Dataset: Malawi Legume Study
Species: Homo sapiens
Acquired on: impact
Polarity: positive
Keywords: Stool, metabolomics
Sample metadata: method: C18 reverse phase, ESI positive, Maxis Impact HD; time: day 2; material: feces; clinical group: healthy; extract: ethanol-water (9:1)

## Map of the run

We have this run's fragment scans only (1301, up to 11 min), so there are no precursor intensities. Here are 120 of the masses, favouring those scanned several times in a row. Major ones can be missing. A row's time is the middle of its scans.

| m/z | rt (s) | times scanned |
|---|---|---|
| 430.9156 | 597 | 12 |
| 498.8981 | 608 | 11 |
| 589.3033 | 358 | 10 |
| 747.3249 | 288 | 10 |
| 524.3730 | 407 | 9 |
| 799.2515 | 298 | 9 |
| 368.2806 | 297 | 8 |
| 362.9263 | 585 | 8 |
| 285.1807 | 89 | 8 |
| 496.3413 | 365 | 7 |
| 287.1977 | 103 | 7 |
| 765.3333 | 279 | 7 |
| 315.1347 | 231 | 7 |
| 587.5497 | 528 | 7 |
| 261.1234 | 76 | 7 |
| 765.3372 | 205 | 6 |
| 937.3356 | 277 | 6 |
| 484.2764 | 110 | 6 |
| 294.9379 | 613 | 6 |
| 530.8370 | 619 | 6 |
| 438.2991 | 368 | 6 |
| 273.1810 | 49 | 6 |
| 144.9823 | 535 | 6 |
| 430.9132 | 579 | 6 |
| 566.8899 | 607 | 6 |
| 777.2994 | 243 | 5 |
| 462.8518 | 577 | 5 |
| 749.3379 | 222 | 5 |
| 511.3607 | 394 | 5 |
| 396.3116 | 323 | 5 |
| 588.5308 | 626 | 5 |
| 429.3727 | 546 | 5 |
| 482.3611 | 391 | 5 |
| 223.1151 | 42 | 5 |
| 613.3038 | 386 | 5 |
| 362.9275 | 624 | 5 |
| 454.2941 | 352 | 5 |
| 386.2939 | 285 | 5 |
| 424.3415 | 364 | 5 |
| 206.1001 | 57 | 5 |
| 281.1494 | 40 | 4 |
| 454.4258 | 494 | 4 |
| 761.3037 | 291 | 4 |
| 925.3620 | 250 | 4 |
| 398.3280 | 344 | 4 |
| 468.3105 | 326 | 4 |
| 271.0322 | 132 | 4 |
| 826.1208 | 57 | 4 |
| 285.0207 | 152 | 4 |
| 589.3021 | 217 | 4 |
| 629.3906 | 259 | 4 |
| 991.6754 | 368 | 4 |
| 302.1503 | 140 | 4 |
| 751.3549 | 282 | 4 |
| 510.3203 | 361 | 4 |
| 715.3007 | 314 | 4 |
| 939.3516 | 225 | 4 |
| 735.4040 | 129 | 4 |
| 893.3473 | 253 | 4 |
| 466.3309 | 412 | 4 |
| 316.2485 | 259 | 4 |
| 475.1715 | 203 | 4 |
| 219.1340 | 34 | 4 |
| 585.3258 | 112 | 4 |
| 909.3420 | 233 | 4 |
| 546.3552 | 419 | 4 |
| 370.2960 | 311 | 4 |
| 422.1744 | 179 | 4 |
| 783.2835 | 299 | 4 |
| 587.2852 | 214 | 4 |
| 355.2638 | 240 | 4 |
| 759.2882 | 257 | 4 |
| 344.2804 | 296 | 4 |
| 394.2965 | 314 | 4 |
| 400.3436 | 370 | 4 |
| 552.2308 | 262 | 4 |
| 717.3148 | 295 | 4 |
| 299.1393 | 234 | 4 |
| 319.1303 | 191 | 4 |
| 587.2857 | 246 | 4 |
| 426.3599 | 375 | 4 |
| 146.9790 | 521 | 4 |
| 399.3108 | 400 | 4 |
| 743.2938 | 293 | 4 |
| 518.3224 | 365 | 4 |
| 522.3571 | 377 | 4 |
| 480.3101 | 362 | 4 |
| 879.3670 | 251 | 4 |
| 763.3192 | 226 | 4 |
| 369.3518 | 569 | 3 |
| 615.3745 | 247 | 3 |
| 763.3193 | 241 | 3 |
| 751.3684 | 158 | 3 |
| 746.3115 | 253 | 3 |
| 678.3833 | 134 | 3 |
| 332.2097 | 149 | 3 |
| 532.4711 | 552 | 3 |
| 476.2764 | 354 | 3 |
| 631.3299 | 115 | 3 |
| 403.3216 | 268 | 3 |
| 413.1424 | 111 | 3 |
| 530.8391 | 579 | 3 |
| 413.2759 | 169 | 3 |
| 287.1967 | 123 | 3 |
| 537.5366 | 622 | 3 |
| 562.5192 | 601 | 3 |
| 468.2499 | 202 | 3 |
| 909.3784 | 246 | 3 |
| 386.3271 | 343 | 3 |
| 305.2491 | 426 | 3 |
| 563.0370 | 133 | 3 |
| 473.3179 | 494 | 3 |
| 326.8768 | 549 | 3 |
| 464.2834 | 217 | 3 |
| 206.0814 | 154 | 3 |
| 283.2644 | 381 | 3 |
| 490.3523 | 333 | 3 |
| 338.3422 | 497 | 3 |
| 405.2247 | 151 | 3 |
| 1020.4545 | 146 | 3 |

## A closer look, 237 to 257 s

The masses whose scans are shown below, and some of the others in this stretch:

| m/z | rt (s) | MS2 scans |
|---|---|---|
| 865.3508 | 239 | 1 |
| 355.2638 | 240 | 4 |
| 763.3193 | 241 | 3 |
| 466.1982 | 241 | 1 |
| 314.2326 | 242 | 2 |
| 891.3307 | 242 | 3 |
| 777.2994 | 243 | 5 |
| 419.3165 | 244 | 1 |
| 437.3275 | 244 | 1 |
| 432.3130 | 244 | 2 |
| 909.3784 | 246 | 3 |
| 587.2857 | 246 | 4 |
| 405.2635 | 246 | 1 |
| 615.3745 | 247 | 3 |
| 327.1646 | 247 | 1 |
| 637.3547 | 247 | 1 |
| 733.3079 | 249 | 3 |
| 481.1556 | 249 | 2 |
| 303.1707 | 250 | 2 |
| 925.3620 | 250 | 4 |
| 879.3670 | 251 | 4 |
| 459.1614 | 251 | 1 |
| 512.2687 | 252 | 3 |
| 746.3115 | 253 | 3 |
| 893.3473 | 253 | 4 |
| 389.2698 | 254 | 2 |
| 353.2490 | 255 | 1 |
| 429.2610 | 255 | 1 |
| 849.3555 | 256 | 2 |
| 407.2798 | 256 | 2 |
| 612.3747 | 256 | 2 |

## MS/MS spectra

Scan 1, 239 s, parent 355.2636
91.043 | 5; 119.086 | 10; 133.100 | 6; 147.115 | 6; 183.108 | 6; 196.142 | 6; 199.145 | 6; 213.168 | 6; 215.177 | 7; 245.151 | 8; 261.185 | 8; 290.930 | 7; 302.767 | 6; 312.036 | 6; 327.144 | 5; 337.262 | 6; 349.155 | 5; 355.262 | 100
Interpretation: Best ion formula, uncertain: C24H35O2+.

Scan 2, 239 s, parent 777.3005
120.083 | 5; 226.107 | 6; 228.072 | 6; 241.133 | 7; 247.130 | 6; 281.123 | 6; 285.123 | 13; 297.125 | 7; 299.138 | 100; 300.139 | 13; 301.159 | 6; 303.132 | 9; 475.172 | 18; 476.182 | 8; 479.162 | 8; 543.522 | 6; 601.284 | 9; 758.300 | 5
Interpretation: Best ion formula, uncertain: C39H45N4O13+. This scan alone may not settle the call.
Annotated peaks:
226.107 C11H16NO4+
228.072 C6H14NO8+
241.133 C15H17N2O+
247.130 C10H19N2O5+
285.123 C16H17N2O3+
299.138 C17H19N2O3+

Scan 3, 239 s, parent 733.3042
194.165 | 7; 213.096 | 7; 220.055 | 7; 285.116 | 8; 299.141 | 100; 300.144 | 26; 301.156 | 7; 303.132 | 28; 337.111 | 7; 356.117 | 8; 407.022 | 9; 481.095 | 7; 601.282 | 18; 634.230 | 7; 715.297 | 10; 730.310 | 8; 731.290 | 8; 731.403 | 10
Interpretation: Losses from the precursor: H2O to 715.297. Ranked ion formulas (unconfirmed): C32H49N2O17+, score 0.17. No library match.

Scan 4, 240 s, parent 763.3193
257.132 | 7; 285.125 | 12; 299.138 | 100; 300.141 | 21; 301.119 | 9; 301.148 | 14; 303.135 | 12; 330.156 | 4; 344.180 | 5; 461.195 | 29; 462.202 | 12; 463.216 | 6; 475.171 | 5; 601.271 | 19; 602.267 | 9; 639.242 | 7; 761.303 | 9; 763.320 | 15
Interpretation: Best ion formula, uncertain: C39H47N4O12+.
Structure candidates for C39H46N4O12 [M+H]+, most likely first:
5% C=CC1=C(C)C(=O)NC1=Cc1[nH]c(Cc2[nH]c(C=C3NC(=O)C(C)=C3C=C)c(C)c2CCC(=O)OOC2OC(CO)C(O)C(O)C2O)c(CCC(=O)O)c1C
5% C=CC1=C(C)C(=Cc2[nH]c(Cc3[nH]c(C=C4NC(=O)C(C)=C4C=C)c(C)c3CCC(=O)O)c(CCC(=O)OOC3OC(CO)C(O)C(O)C3O)c2C)NC1=O
4% C=CC1=C(C)C(=Cc2[nH]c(Cc3[nH]c(C=C4NC(=O)C(C)=C4C=C)c(C)c3CCC(=O)OOC3OC(CO)C(O)C(O)C3O)c(CCC(=O)O)c2C)NC1=O
4% C=CC1=C(C)C(=Cc2[nH]c(Cc3[nH]c(C=C4NC(=O)C(C=C)=C4C)c(C)c3CCC(=O)OOC3OC(CO)C(O)C(O)C3O)c(CCC(=O)O)c2C)NC1=O
82% other
Annotated peaks:
257.132 C20H17+
299.138 C17H19N2O3+
301.119 C16H17N2O4+
301.148 C11H25O9+
303.135 C16H19N2O4+
330.156 C15H24NO7+
344.180 C15H26N3O6+
462.202 C26H28N3O5+
475.171 C23H27N2O9+
639.242 C34H39O12+
763.320 C39H47N4O12+ (precursor)

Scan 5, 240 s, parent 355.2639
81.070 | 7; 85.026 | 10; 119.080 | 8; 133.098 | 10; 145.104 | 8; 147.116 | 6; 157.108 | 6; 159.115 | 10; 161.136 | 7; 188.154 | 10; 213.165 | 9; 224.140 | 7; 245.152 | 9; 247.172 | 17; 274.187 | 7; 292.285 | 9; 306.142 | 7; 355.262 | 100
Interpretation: Best ion formula, uncertain: C24H35O2+.

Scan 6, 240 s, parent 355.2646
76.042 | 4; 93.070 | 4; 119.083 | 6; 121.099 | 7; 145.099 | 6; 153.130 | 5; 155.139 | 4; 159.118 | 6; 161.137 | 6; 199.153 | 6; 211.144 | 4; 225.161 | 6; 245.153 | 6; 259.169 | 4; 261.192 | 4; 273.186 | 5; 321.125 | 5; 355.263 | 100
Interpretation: Best ion formula, uncertain: C24H35O2+.

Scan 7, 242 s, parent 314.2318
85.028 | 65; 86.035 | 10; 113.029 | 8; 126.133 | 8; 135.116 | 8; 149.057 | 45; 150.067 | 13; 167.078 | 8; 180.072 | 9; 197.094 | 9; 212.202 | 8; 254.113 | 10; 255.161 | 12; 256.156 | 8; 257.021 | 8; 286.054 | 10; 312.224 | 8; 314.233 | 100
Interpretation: The ion is C17H32NO4+. This scan alone may not settle the call.

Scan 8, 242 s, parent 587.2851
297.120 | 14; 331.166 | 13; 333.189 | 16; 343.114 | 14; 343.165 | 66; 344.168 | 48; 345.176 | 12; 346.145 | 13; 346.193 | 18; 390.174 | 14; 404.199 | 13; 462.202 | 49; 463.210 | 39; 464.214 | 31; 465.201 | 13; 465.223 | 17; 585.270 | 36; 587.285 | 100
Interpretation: C33H39N4O6+; most likely C33H38N4O6 as [M+H]+. No structure assigned. Class: Tetrapyrroles and derivatives. This scan alone may not settle the call.
Structure candidates for C33H38N4O6 [M+H]+, most likely first:
42% C=CC1=C(C)C(Cc2[nH]c(C=c3[nH]c(=CC4=NC(=O)C(C)C4=CC)c(C)c3CCC(=O)O)c(CCC(=O)O)c2C)NC1=O
58% other
Annotated peaks:
297.120 C12H17N4O5+
331.166 C18H23N2O4+
343.165 C19H23N2O4+
345.176 C14H25N4O6+
346.145 C22H20NO3+
346.193 C22H24N3O+
462.202 C26H28N3O5+
463.210 C28H31O6+
465.201 C26H29N2O6+
587.285 C33H39N4O6+ (precursor)

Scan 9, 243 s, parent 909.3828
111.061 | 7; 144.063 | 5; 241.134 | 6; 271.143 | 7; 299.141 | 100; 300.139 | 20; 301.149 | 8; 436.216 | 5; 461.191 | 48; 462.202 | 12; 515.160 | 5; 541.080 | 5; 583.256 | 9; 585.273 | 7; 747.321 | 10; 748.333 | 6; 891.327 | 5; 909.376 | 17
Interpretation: C45H57N4O16+; most likely C45H56N4O16 as [M+H]+. No structure assigned. This scan alone may not settle the call.
Structure candidates for C45H56N4O16 [M+H]+, most likely first:
39% C=CC1=C(C)C(=Cc2[nH]c(Cc3[nH]c(C=C4NC(=O)C(C)=C4C=C)c(C)c3CCC(=O)OC3OC(CO)C(O)C(O)C3O)c(CCC(=O)OC3OC(CO)C(O)C(O)C3O)c2C)NC1=O
61% other
Annotated peaks:
241.134 C15H17N2O+
271.143 C16H19N2O2+
462.202 C26H28N3O5+
909.376 C45H57N4O16+ (precursor)

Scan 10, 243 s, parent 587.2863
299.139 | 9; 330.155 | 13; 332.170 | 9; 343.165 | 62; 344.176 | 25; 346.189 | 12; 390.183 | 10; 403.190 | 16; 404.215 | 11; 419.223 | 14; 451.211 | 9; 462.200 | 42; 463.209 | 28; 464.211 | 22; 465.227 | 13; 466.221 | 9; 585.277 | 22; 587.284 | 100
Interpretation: C33H39N4O6+; most likely C33H38N4O6 as [M+H]+. No structure assigned. Class: Tetrapyrroles and derivatives. This scan alone may not settle the call.
Structure candidates for C33H38N4O6 [M+H]+, most likely first:
38% C=CC1=C(C)C(Cc2[nH]c(C=c3[nH]c(=CC4=NC(=O)C(C)C4=CC)c(C)c3CCC(=O)O)c(CCC(=O)O)c2C)NC1=O
62% other
Annotated peaks:
299.139 C17H19N2O3+
343.165 C19H23N2O4+
344.176 C22H22N3O+
462.200 C26H28N3O5+
463.209 C28H31O6+
466.221 C27H32NO6+
587.284 C33H39N4O6+ (precursor)

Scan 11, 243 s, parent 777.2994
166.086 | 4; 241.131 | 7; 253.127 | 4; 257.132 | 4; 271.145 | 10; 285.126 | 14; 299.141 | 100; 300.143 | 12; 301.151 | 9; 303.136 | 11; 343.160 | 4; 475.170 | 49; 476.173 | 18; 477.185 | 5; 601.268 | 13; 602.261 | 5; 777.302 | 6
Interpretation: Best ion formula, uncertain: C39H45N4O13+.
Annotated peaks:
166.086 C9H12NO2+
241.131 C10H17N4O3+
253.127 C10H21O7+
257.132 C20H17+
271.145 C16H19N2O2+
285.126 C21H17O+
777.302 C39H45N4O13+ (precursor)

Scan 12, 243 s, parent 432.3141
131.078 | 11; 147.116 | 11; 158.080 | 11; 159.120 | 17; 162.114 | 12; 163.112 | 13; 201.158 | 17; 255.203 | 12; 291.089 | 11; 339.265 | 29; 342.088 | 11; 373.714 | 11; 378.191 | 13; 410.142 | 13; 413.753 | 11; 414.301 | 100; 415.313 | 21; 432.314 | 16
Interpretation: Best ion formula, uncertain: C26H42NO4+.

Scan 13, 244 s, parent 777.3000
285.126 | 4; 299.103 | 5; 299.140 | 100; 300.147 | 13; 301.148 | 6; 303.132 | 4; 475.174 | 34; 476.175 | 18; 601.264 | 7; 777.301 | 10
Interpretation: Best ion formula, uncertain: C39H45N4O13+.
Annotated peaks:
285.126 C21H17O+
299.103 C16H15N2O4+
299.140 C17H19N2O3+
476.175 C20H30NO12+
777.301 C39H45N4O13+ (precursor)

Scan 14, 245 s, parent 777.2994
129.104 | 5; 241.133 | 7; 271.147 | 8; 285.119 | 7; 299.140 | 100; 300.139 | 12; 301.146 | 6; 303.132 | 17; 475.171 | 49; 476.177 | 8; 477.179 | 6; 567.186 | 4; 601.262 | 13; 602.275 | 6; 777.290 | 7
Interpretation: C39H45N4O13+; most likely C39H44N4O13 as [M+H]+. No structure assigned.
Annotated peaks:
241.133 C15H17N2O+
271.147 C21H19+
299.140 C17H19N2O3+
475.171 C23H27N2O9+
777.290 C39H45N4O13+ (precursor)

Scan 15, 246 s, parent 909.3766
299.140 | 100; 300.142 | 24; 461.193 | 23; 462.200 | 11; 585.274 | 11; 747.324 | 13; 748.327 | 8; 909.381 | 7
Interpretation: Tentatively C=CC1=C(C)C(=Cc2[nH]c(Cc3[nH]c(C=C4NC(=O)C(C)=C4C=C)c(C)c3CCC(=O)OC3OC(CO)C(O)C(O)C3O)c(CCC(=O)OC3OC(CO)C(O)C(O)C3O)c2C)NC1=O or a related isomer (C45H56N4O16, [M+H]+).
Annotated peaks:
299.140 C17H19N2O3+
747.324 C39H47N4O11+
909.381 C45H57N4O16+ (precursor)

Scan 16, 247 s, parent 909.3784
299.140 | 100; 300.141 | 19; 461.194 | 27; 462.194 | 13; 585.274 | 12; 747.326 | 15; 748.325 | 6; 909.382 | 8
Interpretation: Tentatively C=CC1=C(C)C(=Cc2[nH]c(Cc3[nH]c(C=C4NC(=O)C(C)=C4C=C)c(C)c3CCC(=O)OC3OC(CO)C(O)C(O)C3O)c(CCC(=O)OC3OC(CO)C(O)C(O)C3O)c2C)NC1=O or a related isomer (C45H56N4O16, [M+H]+).
Annotated peaks:
299.140 C17H19N2O3+
909.382 C45H57N4O16+ (precursor)

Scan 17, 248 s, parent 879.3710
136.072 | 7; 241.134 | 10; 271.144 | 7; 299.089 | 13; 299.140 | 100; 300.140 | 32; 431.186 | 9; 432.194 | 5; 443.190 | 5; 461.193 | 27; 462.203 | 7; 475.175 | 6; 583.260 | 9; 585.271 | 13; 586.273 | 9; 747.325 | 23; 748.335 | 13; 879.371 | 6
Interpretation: Best ion formula, uncertain: C44H55N4O15+. This scan alone may not settle the call.
Annotated peaks:
136.072 C3H10N3O3+
241.134 C15H17N2O+
271.144 C16H19N2O2+
299.089 C12H15N2O7+
299.140 C17H19N2O3+
747.325 C39H47N4O11+
748.335 C41H50NO12+
879.371 C44H55N4O15+ (precursor)

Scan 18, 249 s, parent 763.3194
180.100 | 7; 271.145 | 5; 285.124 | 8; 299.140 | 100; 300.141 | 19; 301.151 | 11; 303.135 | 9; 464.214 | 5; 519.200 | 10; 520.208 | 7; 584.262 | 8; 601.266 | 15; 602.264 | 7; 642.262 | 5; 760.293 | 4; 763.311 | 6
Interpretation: Best ion formula, uncertain: C39H47N4O12+.
Structure candidates for C39H46N4O12 [M+H]+, most likely first:
7% C=CC1=C(C)C(=Cc2[nH]c(Cc3[nH]c(C=C4NC(=O)C(C)=C4C=C)c(C)c3CCC(=O)O)c(CCC(=O)OOC3OC(CO)C(O)C(O)C3O)c2C)NC1=O
6% C=CC1=C(C)C(=Cc2[nH]c(Cc3[nH]c(C=C4NC(=O)C(C=C)=C4C)c(C)c3CCC(=O)OOC3OC(CO)C(O)C(O)C3O)c(CCC(=O)O)c2C)NC1=O
6% C=CC1=C(C)C(=O)NC1=Cc1[nH]c(Cc2[nH]c(C=C3NC(=O)C(C)=C3C=C)c(C)c2CCC(=O)OOC2OC(CO)C(O)C(O)C2O)c(CCC(=O)O)c1C
6% C=CC1=C(C)C(=Cc2[nH]c(Cc3[nH]c(C=C4NC(=O)C(C)=C4C=C)c(C)c3CCC(=O)OOC3OC(CO)C(O)C(O)C3O)c(CCC(=O)O)c2C)NC1=O
75% other
Annotated peaks:
271.145 C16H19N2O2+
285.124 C16H17N2O3+
299.140 C17H19N2O3+
303.135 C16H19N2O4+
601.266 C33H37N4O7+
642.262 C32H40N3O11+
763.311 C39H47N4O12+ (precursor)

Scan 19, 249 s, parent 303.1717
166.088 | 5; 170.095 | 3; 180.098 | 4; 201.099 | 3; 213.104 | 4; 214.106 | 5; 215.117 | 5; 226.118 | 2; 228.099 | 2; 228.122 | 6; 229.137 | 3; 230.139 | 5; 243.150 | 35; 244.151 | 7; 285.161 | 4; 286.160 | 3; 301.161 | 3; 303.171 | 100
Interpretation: Best ion formula, uncertain: C17H23N2O3+.
Annotated peaks:
166.088 C9H12NO2+
213.104 C13H13N2O+ loss of C4H10O2
215.117 C13H15N2O+ loss of C4H8O2
243.150 C15H19N2O+ loss of C2H4O2
285.161 C17H21N2O2+ loss of H2O
303.171 C17H23N2O3+ (precursor)

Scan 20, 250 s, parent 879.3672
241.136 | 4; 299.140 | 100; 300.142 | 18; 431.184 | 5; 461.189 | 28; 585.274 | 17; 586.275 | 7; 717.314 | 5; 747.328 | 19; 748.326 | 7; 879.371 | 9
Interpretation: C44H55N4O15+; most likely C44H54N4O15 as [M+H]+. No structure assigned.
Annotated peaks:
299.140 C17H19N2O3+
717.314 C38H45N4O10+
747.328 C39H47N4O11+
879.371 C44H55N4O15+ (precursor)

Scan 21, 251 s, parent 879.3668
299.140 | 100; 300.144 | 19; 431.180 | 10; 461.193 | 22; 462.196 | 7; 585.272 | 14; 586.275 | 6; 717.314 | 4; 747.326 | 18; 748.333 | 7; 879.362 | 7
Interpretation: C44H55N4O15+; most likely C44H54N4O15 as [M+H]+. No structure assigned.
Annotated peaks:
299.140 C17H19N2O3+
717.314 C38H45N4O10+
747.326 C39H47N4O11+
879.362 C44H55N4O15+ (precursor)

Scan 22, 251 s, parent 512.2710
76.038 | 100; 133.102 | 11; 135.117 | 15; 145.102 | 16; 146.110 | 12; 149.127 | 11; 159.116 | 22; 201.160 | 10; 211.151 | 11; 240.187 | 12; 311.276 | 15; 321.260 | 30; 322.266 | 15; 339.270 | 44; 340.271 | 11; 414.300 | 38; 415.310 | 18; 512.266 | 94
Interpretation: Best ion formula, uncertain: C26H42NO7S+. This scan alone may not settle the call.
Structure candidates, most likely first:
10% CC(CCC(=O)NCC(=O)O)C1CCC2C3CC=C4CC(OS(=O)(=O)O)CCC4(C)C3CCC12C as [M+H]+
8% CC(CCC(=O)NCC(=O)O)C1CCC2C3C(O)CC4CC(OS(=O)(=O)O)CCC4(C)C3CCC12C as [M+H-H2O]+
3% glycodeoxycholic acid 3-sulfate, CC(CCC(=O)NCC(=O)O)C1CCC2C3CCC4CC(OS(=O)(=O)O)CCC4(C)C3CC(O)C12C as [M+H-H2O]+
79% other
Annotated peaks:
133.102 C10H13+
135.117 C10H15+
159.116 C12H15+
211.151 C13H23S+
414.300 C26H40NO3+ loss of H2O4S
512.266 C26H42NO7S+ (precursor)

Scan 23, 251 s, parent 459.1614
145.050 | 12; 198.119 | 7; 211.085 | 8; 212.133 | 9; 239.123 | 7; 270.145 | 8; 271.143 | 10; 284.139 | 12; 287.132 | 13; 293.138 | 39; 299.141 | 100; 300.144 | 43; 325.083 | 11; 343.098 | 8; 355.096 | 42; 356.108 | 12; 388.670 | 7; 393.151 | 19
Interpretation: Ranked ion formulas (unconfirmed): C19H27N2O11+, score 0.17. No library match.

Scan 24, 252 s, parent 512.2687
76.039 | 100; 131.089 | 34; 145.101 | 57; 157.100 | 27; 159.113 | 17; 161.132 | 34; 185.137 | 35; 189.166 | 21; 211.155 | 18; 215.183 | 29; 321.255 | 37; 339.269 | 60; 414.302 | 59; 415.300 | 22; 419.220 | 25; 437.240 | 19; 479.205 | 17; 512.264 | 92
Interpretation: Best ion formula, uncertain: C26H42NO7S+.
Structure candidates, most likely first:
19% CC(CCC(=O)NCC(=O)O)C1CCC2C3CC=C4CC(OS(=O)(=O)O)CCC4(C)C3CCC12C as [M+H]+
5% CC(CCC(=O)NCC(=O)O)C1CCC2C3C(O)CC4CC(OS(=O)(=O)O)CCC4(C)C3CCC12C as [M+H-H2O]+
4% glycodeoxycholic acid 3-sulfate, CC(CCC(=O)NCC(=O)O)C1CCC2C3CCC4CC(OS(=O)(=O)O)CCC4(C)C3CC(O)C12C as [M+H-H2O]+
72% other
Annotated peaks:
76.039 C2H6NO2+
131.089 C7H15S+
145.101 C11H13+
161.132 C12H17+
185.137 C11H21S+
189.166 C11H25S+
215.183 C13H27S+
321.255 C24H33+
339.269 C24H35O+
414.302 C26H40NO3+ loss of H2O4S
512.264 C26H42NO7S+ (precursor)

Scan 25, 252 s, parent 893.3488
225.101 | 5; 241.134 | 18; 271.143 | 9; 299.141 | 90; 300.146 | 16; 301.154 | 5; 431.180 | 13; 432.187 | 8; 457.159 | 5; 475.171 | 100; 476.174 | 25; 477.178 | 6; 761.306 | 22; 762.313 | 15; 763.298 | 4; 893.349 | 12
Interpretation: C44H53N4O16+; most likely C44H52N4O16 as [M+H]+. No structure assigned. Class: Tetrapyrroles and derivatives.
Structure candidates for C44H52N4O16 [M+H]+, most likely first:
4% C=CC1=C(C)C(=Cc2c(C)c(CCC(=O)O)c(Cc3[nH]c(C=C4NC(=O)C(C)=C4C=C)c(C)c3CCC(=O)OC3OCC(O)C(O)C3O)n2C2OC(C(=O)O)C(O)C(O)C2O)NC1=O (in silico)
3% C=CC1=C(C)C(=Cc2[nH]c(Cc3[nH]c(C=C4NC(=O)C(C)=C4C=C)c(C)c3CCC(=O)OC3OCC(O)C(O)C3O)c(CCC(=O)OC3OC(C(=O)O)C(O)C(O)C3O)c2C)NC1=O (in silico)
3% C=CC1=C(C)C(=Cc2c(C)c(CCC(=O)O)c(Cc3[nH]c(C=C4NC(=O)C(C)=C4C=C)c(C)c3CCC(=O)OC3OC(C(=O)O)C(O)C(O)C3O)n2C2OC(CO)C(O)C2O)NC1=O (in silico)
90% other
Annotated peaks:
225.101 C14H13N2O+
241.134 C15H17N2O+
271.143 C16H19N2O2+
301.154 C17H21N2O3+
432.187 C19H30NO10+
761.306 C39H45N4O12+
893.349 C44H53N4O16+ (precursor)

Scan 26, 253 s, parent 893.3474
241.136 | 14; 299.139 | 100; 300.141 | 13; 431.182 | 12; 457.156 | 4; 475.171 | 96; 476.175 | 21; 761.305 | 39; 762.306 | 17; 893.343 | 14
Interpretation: C44H53N4O16+; most likely C44H52N4O16 as [M+H]+. No structure assigned.
Structure candidates for C44H52N4O16 [M+H]+, most likely first:
4% C=CC1=C(C)C(=Cc2c(C)c(CCC(=O)O)c(Cc3[nH]c(C=C4NC(=O)C(C)=C4C=C)c(C)c3CCC(=O)OC3OCC(O)C(O)C3O)n2C2OC(C(=O)O)C(O)C(O)C2O)NC1=O (in silico)
3% C=CC1=C(C)C(=Cc2[nH]c(Cc3[nH]c(C=C4NC(=O)C(C)=C4C=C)c(C)c3CCC(=O)OC3OCC(O)C(O)C3O)c(CCC(=O)OC3OC(C(=O)O)C(O)C(O)C3O)c2C)NC1=O (in silico)
3% C=CC1=C(C)C(=Cc2c(C)c(CCC(=O)O)c(Cc3[nH]c(C=C4NC(=O)C(C)=C4C=C)c(C)c3CCC(=O)OC3OC(C(=O)O)C(O)C(O)C3O)n2C2OC(CO)C(O)C2O)NC1=O (in silico)
90% other
Annotated peaks:
299.139 C17H19N2O3+
761.305 C39H45N4O12+
893.343 C44H53N4O16+ (precursor)

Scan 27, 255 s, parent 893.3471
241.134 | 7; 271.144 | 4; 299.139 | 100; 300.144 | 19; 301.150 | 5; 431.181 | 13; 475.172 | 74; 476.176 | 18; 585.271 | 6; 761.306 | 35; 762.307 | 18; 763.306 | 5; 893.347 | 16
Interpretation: C44H53N4O16+; most likely C44H52N4O16 as [M+H]+. No structure assigned. Class: Tetrapyrroles and derivatives.
Structure candidates for C44H52N4O16 [M+H]+, most likely first:
4% C=CC1=C(C)C(=Cc2c(C)c(CCC(=O)O)c(Cc3[nH]c(C=C4NC(=O)C(C)=C4C=C)c(C)c3CCC(=O)OC3OCC(O)C(O)C3O)n2C2OC(C(=O)O)C(O)C(O)C2O)NC1=O (in silico)
3% C=CC1=C(C)C(=Cc2[nH]c(Cc3[nH]c(C=C4NC(=O)C(C)=C4C=C)c(C)c3CCC(=O)OC3OCC(O)C(O)C3O)c(CCC(=O)OC3OC(C(=O)O)C(O)C(O)C3O)c2C)NC1=O (in silico)
3% C=CC1=C(C)C(=Cc2c(C)c(CCC(=O)O)c(Cc3[nH]c(C=C4NC(=O)C(C)=C4C=C)c(C)c3CCC(=O)OC3OC(C(=O)O)C(O)C(O)C3O)n2C2OC(CO)C(O)C2O)NC1=O (in silico)
90% other
Annotated peaks:
241.134 C15H17N2O+
271.144 C16H19N2O2+
299.139 C17H19N2O3+
761.306 C39H45N4O12+
893.347 C44H53N4O16+ (precursor)

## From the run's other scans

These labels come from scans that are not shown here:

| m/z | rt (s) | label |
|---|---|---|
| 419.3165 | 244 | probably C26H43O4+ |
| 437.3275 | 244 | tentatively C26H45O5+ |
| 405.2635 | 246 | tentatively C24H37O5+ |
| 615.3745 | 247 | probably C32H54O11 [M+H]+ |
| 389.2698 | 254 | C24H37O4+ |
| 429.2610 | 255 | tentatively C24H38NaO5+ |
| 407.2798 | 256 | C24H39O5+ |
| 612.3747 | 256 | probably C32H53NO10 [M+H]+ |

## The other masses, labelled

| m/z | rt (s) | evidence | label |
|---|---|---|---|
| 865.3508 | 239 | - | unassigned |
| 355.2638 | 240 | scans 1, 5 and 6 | tentatively C24H35O2+ |
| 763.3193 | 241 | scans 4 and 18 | tentatively C39H47N4O12+ |
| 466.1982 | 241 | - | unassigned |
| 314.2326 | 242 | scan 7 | probably C17H32NO4+ |
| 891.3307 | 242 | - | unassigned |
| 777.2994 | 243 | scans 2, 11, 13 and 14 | probably C39H44N4O13 [M+H]+ |
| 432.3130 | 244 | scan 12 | tentatively C26H42NO4+ |
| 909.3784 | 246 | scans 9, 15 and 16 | tentatively C=CC1=C(C)C(=Cc2[nH]c(Cc3[nH]c(C=C4NC(=O)C(C)=C4C=C)c(C)c3CCC(=O)OC3OC(CO)C(O)C(O)C3O)c(CCC(=O)OC3OC(CO)C(O)C(O)C3O)c2C)NC1=O or an isomer, C45H56N4O16 [M+H]+ |
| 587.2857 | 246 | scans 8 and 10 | probably C33H38N4O6 [M+H]+ |
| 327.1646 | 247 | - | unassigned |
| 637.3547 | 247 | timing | probably [M+Na]+ of the molecule that gives 615.3745 (C32H54O11) |
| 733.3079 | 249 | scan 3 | unassigned |
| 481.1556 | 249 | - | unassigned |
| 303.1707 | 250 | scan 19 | tentatively C17H23N2O3+ |
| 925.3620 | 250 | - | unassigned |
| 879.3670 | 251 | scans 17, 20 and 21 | probably C44H54N4O15 [M+H]+ |
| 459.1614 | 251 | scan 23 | unassigned |
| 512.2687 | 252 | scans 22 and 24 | tentatively C26H42NO7S+ |
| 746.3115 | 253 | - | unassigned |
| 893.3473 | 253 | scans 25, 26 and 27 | probably C44H52N4O16 [M+H]+ |
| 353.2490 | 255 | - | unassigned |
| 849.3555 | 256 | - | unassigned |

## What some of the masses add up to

- At 247 s, 2 masses probably come from one molecule, C32H54O11: 615.3745 [M+H]+ and 637.3547 [M+Na]+.